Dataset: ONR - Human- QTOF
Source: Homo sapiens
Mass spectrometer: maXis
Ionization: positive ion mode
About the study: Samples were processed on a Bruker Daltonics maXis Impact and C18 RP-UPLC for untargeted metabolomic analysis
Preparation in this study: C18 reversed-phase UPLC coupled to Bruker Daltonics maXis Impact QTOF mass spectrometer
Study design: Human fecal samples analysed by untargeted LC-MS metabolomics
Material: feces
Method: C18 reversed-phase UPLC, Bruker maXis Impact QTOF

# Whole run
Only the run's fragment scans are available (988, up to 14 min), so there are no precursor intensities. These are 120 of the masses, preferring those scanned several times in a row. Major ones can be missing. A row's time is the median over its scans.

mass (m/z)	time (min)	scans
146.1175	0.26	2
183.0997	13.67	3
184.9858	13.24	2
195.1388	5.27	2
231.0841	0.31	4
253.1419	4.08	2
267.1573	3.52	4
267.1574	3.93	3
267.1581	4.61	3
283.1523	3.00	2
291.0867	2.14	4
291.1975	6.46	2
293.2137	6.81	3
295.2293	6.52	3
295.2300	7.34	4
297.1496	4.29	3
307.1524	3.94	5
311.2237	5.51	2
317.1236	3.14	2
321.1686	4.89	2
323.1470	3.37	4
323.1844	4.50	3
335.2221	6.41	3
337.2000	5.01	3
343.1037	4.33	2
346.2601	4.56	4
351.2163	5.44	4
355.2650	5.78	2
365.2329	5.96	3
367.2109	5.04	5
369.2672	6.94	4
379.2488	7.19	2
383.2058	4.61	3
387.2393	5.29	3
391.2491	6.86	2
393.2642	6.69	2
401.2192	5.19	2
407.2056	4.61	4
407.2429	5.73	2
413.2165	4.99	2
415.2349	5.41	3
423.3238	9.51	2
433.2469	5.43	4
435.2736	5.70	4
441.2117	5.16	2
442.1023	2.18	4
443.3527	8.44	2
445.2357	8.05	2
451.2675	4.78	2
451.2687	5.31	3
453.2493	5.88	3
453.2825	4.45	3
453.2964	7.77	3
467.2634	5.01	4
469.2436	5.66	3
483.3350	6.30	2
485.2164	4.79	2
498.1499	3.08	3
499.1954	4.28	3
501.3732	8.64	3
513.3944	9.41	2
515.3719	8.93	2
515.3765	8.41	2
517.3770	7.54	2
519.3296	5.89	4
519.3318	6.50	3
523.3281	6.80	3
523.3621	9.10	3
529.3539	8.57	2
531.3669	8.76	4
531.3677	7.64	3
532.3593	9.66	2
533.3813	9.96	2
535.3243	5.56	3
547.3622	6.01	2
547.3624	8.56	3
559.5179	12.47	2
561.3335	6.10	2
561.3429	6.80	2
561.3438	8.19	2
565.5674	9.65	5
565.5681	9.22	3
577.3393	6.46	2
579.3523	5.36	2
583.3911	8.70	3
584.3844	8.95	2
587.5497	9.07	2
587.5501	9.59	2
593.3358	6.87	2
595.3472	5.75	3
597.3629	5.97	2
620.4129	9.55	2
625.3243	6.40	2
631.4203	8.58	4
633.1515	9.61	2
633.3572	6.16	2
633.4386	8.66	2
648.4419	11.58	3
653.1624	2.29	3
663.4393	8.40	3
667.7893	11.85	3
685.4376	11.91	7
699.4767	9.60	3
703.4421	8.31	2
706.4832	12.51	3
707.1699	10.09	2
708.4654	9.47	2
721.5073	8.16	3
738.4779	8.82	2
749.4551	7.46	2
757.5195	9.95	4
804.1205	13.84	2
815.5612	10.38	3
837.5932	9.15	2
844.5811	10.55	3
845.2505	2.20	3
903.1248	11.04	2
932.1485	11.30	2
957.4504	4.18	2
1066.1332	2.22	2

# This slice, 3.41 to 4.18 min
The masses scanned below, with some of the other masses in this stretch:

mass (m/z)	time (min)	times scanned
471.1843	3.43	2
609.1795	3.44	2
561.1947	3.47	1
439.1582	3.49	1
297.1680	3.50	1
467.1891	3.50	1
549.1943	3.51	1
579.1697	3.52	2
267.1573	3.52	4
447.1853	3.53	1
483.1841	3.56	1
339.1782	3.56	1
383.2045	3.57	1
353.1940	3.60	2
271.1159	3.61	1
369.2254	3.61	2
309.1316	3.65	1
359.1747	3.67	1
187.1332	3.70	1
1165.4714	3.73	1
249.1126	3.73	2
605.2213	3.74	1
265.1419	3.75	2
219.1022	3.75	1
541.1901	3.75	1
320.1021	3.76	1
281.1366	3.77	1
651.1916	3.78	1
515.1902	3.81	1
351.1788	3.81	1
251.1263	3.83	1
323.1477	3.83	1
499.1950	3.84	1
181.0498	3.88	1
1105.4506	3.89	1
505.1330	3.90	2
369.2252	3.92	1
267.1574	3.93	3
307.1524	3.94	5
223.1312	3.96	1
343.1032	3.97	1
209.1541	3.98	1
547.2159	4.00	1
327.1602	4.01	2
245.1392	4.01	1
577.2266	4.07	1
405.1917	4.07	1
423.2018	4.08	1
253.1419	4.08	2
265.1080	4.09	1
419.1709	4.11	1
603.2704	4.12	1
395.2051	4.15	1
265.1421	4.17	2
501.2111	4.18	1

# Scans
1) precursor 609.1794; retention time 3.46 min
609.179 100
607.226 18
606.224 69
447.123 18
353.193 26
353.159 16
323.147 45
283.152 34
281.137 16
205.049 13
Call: Precursor loses C6H10O5 to 447.123. Composition C26H34NaO15+; not identified further. This scan alone may not settle the call. (p = 0.96)

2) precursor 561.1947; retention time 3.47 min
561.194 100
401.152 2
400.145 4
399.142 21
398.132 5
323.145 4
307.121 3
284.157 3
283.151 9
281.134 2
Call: Precursor loses C6H10O5 to 399.142. Ion formula probably C26H34NaO12+. This scan alone may not settle the call. (p = 0.86)

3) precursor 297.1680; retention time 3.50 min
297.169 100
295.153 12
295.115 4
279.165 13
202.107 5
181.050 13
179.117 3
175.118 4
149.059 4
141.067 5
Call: No annotation.

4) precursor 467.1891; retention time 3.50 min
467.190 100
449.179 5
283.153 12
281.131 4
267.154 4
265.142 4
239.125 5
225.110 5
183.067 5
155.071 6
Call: Precursor loses H2O to 449.179. [M+Na]+ of C21H32O10; a weak lead is dihydrophaseic acid 4-O-glucoside, CC(C=CC1(O)C2(C)COC1(C)CC(OC1OC(CO)C(O)C(O)C1O)C2)=CC(=O)O or something close to it. Another ion of the same compound would help confirm this. (p = 0.62)

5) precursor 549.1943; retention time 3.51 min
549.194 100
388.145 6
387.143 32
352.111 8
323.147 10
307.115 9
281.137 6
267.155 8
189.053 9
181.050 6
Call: Precursor loses C6H10O5 to 387.143. Ion formula probably C25H34NaO12+. This scan alone may not settle the call. (p = 0.85)

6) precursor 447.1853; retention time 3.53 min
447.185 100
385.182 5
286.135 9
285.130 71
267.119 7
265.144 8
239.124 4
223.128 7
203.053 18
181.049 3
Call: Precursor loses C6H10O5 to 285.130, C6H12O6 to 267.119. Likely formula C18H32O11 ([M+Na]+, ion C18H32NaO11+). This scan alone may not settle the call. (p = 0.82)

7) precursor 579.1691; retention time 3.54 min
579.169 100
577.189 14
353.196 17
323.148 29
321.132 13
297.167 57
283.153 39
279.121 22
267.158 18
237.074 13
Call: Composition C25H32NaO14+; not identified further. This scan alone may not settle the call. (p = 0.93)

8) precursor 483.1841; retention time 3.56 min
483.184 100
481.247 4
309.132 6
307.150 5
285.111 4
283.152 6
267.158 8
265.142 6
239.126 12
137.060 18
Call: Precursor loses C6H8O6 to 307.150. Tentative formulas, best first: C18H31N2O13+, score 0.16.

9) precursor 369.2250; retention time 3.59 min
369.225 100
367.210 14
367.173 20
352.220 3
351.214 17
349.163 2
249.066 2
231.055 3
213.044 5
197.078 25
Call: Precursor loses H2O to 351.214. Likely formula C18H34O6 ([M+Na]+, ion C18H34NaO6+).

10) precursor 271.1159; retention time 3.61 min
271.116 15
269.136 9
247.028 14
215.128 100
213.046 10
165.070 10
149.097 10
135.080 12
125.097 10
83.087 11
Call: Ion formula probably C17H19OS+. This spectrum alone may not be enough to confirm it. Some main peaks are unassigned, so the spectrum may be mixed.

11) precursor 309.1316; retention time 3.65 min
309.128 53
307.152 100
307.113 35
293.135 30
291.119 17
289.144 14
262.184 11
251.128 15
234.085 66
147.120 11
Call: Precursor loses H2O to 291.119.

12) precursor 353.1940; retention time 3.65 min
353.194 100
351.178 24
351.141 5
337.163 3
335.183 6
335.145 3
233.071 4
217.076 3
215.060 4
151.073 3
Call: Precursor loses H2O to 335.183. Ion formula probably C17H30NaO6+. This scan alone may not settle the call.

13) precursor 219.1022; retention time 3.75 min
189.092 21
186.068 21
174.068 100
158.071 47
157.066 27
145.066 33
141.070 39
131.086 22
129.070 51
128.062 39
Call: Precursor loses CH2O to 189.092. Composition C13H15O3+; not identified further. This scan alone may not settle the call. (p = 0.98).
Chance of each structure for C13H16O4 [M+H-H2O]+:
  COc1cc(C2OCC3COCC32)ccc1O: 21%
  COc1ccc(C2OCC3COCC32)cc1O: 8%
  COc1cc(C23COCC2COC3)ccc1O: 3%
  not listed: 68%

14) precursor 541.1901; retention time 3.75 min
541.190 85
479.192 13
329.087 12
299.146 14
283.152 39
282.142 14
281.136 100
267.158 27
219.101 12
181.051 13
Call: Ion formula probably C23H34NaO13+. This scan alone may not settle the call. (p = 0.88)

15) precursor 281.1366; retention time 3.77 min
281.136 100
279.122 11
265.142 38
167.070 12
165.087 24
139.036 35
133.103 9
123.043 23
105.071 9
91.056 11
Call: By mass alone: 133.103 C10H13+.

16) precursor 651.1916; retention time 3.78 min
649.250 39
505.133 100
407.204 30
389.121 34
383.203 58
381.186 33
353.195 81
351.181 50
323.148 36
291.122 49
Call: Precursor loses C6H10O4 to 505.133. Likely formula C28H36O16 ([M+Na]+, ion C28H36NaO16+). (p = 0.89). Class: Tannins. This scan alone may not settle the call.
Chance of each structure for C28H36O16 [M+Na]+:
  COc1cc(OC2OC(COC(=O)c3cc(OC)c(OC4OC(C)C(O)C(O)C4O)c(OC)c3)C(O)C(O)C2O)ccc1O: 7%
  COc1cc(OC2OC(COC(=O)c3cc(OC)c(O)c(OC)c3)C(O)C(O)C2O)ccc1OC1OC(C)C(O)C(O)C1O (in silico): 4%
  COc1cc(O)ccc1OC1OC(COC(=O)c2cc(OC)c(OC3OC(C)C(O)C(O)C3O)c(OC)c2)C(O)C(O)C1O (in silico): 3%
  not listed: 86%

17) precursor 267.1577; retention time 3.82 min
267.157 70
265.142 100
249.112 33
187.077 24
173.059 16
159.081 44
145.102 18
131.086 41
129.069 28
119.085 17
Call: Ion formula probably C13H24NaO4+. This scan alone may not settle the call.

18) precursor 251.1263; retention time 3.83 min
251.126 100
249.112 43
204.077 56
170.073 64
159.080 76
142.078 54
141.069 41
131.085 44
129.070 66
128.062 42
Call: Tentative formulas, best first: C14H19O4+, score 0.19.

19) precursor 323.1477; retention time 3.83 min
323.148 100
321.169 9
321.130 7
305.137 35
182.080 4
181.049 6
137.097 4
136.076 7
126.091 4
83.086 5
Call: Precursor loses H2O to 305.137. Ion formula probably C15H24NaO6+. This scan alone may not settle the call. (p = 0.85)

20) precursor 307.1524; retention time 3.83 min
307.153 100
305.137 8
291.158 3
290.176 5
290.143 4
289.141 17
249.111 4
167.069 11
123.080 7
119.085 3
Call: Precursor loses H2O to 289.141. Ion formula probably C15H24NaO5+. (p = 0.55)

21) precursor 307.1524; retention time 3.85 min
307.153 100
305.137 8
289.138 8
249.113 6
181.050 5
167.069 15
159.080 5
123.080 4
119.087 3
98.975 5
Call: Composition C15H24NaO5+; not identified further. This scan alone may not settle the call. (p = 0.93)

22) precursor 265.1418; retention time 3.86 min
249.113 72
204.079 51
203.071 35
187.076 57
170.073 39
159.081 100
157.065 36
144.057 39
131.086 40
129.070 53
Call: Tentative formulas, best first: C15H21O4+, score 0.19.

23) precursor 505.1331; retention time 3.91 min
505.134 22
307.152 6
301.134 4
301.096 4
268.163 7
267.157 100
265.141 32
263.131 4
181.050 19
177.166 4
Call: Composition C22H26NaO12+; not identified further. This scan alone may not settle the call.

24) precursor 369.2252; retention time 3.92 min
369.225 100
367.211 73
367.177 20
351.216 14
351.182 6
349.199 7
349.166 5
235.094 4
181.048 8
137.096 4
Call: Precursor loses H2O to 351.216. Likely formula C18H34O6 ([M+Na]+, ion C18H34NaO6+).

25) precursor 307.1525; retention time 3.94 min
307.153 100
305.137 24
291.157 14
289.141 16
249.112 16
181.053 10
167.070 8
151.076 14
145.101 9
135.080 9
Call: Precursor loses H2O to 289.141, C6H10O5 to 145.101. Ion formula probably C15H24NaO5+. (p = 0.53)

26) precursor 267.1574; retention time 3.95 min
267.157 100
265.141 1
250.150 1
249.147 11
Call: Precursor loses H2O to 249.147. [M+Na]+ of C13H24O4; a weak lead is Brassylic acid, O=C(O)CCCCCCCCCCCC(=O)O or something close to it. (p = 0.54).
Chance of each structure for C13H24O4 [M+Na]+:
  Brassylic acid, O=C(O)CCCCCCCCCCCC(=O)O: 41%
  7-Megastigmene-3,5,6,9-tetraol, CC(O)C=CC1(O)C(C)(C)CC(O)CC1(C)O: 3%
  not listed: 56%

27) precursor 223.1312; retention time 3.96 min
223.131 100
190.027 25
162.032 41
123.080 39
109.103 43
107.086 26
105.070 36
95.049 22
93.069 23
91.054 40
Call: By mass alone: 109.103 C8H13+.

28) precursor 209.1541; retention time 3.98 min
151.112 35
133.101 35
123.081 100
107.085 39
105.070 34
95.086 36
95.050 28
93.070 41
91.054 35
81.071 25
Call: Likely formula C13H20O2 ([M+H]+, ion C13H21O2+). (p = 0.82)

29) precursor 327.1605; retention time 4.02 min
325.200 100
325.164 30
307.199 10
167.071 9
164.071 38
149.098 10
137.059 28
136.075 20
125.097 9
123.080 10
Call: Composition C20H23O4+; not identified further. Some main peaks are unassigned, so the spectrum may be mixed.

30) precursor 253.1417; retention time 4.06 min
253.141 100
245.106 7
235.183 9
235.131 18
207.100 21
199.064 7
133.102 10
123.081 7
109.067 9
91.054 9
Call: Precursor loses H2O to 235.131, C2H6O to 207.100. Ion formula probably C12H22NaO4+. This scan alone may not settle the call. (p = 0.77)

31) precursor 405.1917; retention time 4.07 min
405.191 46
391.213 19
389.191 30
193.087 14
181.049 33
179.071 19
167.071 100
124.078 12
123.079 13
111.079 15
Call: Likely formula C22H28O7 ([M+H]+, ion C22H29O7+). This scan alone may not settle the call. (p = 0.74)

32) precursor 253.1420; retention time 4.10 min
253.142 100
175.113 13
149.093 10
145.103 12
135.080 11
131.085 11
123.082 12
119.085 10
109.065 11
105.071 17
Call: Ion formula probably C12H22NaO4+. This scan alone may not settle the call. (p = 0.72)

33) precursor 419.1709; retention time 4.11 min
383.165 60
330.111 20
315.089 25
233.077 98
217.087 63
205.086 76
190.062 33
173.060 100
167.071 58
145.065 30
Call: [M+H]+ of C22H26O8; best candidate, uncertain: syringaresinol, COc1cc(C2OCC3C(c4cc(OC)c(O)c(OC)c4)OCC23)cc(OC)c1O. (p = 0.69). Class: Furanoid lignans.
Chance of each structure for C22H26O8 [M+H]+:
  syringaresinol, COc1cc(C2OCC3C(c4cc(OC)c(O)c(OC)c4)OCC23)cc(OC)c1O: 69%
  COc1cc(O)cc(OC)c1C1OCC2C(c3c(OC)cc(O)cc3OC)OCC12: 5%
  not listed: 26%

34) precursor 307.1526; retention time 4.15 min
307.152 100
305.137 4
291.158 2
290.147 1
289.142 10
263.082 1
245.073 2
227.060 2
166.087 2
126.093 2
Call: Precursor loses H2O to 289.142. Likely formula C15H24O5 ([M+Na]+, ion C15H24NaO5+).

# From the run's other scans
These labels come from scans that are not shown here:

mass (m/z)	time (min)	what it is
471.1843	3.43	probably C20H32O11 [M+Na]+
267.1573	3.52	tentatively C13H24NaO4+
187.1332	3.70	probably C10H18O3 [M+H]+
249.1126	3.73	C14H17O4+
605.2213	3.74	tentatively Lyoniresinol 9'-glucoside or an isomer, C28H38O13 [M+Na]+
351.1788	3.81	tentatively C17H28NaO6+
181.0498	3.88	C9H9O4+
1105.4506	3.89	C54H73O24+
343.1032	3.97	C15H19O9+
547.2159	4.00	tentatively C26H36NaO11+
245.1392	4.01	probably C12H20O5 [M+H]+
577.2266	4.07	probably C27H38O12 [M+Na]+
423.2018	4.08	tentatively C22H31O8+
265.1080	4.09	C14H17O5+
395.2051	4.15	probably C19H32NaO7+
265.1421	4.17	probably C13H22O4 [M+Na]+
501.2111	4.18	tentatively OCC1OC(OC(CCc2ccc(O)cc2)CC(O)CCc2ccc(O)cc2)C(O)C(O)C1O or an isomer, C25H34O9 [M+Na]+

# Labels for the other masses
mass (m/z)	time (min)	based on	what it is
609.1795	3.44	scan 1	probably C26H34NaO15+
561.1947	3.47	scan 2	tentatively C26H34NaO12+
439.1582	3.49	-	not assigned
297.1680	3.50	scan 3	not assigned
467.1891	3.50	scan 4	tentatively dihydrophaseic acid 4-O-glucoside or an isomer, C21H32O10 [M+Na]+
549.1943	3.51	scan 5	tentatively C25H34NaO12+
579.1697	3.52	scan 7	probably C25H32NaO14+
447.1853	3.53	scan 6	probably C18H32O11 [M+Na]+
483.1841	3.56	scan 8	not assigned
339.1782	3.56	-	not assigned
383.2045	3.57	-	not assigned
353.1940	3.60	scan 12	tentatively C17H30NaO6+
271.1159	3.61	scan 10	tentatively C17H19OS+ (the spectrum may be mixed)
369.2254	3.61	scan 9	probably C18H34O6 [M+Na]+
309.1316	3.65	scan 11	not assigned
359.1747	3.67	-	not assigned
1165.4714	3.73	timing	probably [2M+H]+ of the molecule that gives 605.2213 (tentatively Lyoniresinol 9'-glucoside or an isomer)
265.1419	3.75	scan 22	not assigned
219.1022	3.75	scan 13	probably C13H15O3+
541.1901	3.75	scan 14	tentatively C23H34NaO13+
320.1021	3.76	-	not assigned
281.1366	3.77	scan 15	not assigned
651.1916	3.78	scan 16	probably C28H36O16 [M+Na]+
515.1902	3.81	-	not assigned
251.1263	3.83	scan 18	not assigned
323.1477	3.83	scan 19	tentatively C15H24NaO6+
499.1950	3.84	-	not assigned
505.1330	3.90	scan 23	probably C22H26NaO12+
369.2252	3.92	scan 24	probably C18H34O6 [M+Na]+
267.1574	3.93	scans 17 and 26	tentatively Brassylic acid or an isomer, C13H24O4 [M+Na]+, usually a lab contaminant
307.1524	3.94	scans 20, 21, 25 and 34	probably C15H24O5 [M+Na]+
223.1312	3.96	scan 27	not assigned
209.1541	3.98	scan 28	probably C13H20O2 [M+H]+
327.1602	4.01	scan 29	probably C20H23O4+ (the spectrum may be mixed)
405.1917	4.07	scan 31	probably C22H28O7 [M+H]+
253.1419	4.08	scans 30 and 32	tentatively C12H22NaO4+
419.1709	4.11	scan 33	tentatively syringaresinol, C22H26O8 [M+H]+
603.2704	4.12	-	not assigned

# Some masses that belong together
- At 3.74 min, 2 masses probably come from one molecule, tentatively Lyoniresinol 9'-glucoside or an isomer (C28H38O13): 605.2213 [M+Na]+ and 1165.4714 [2M+H]+.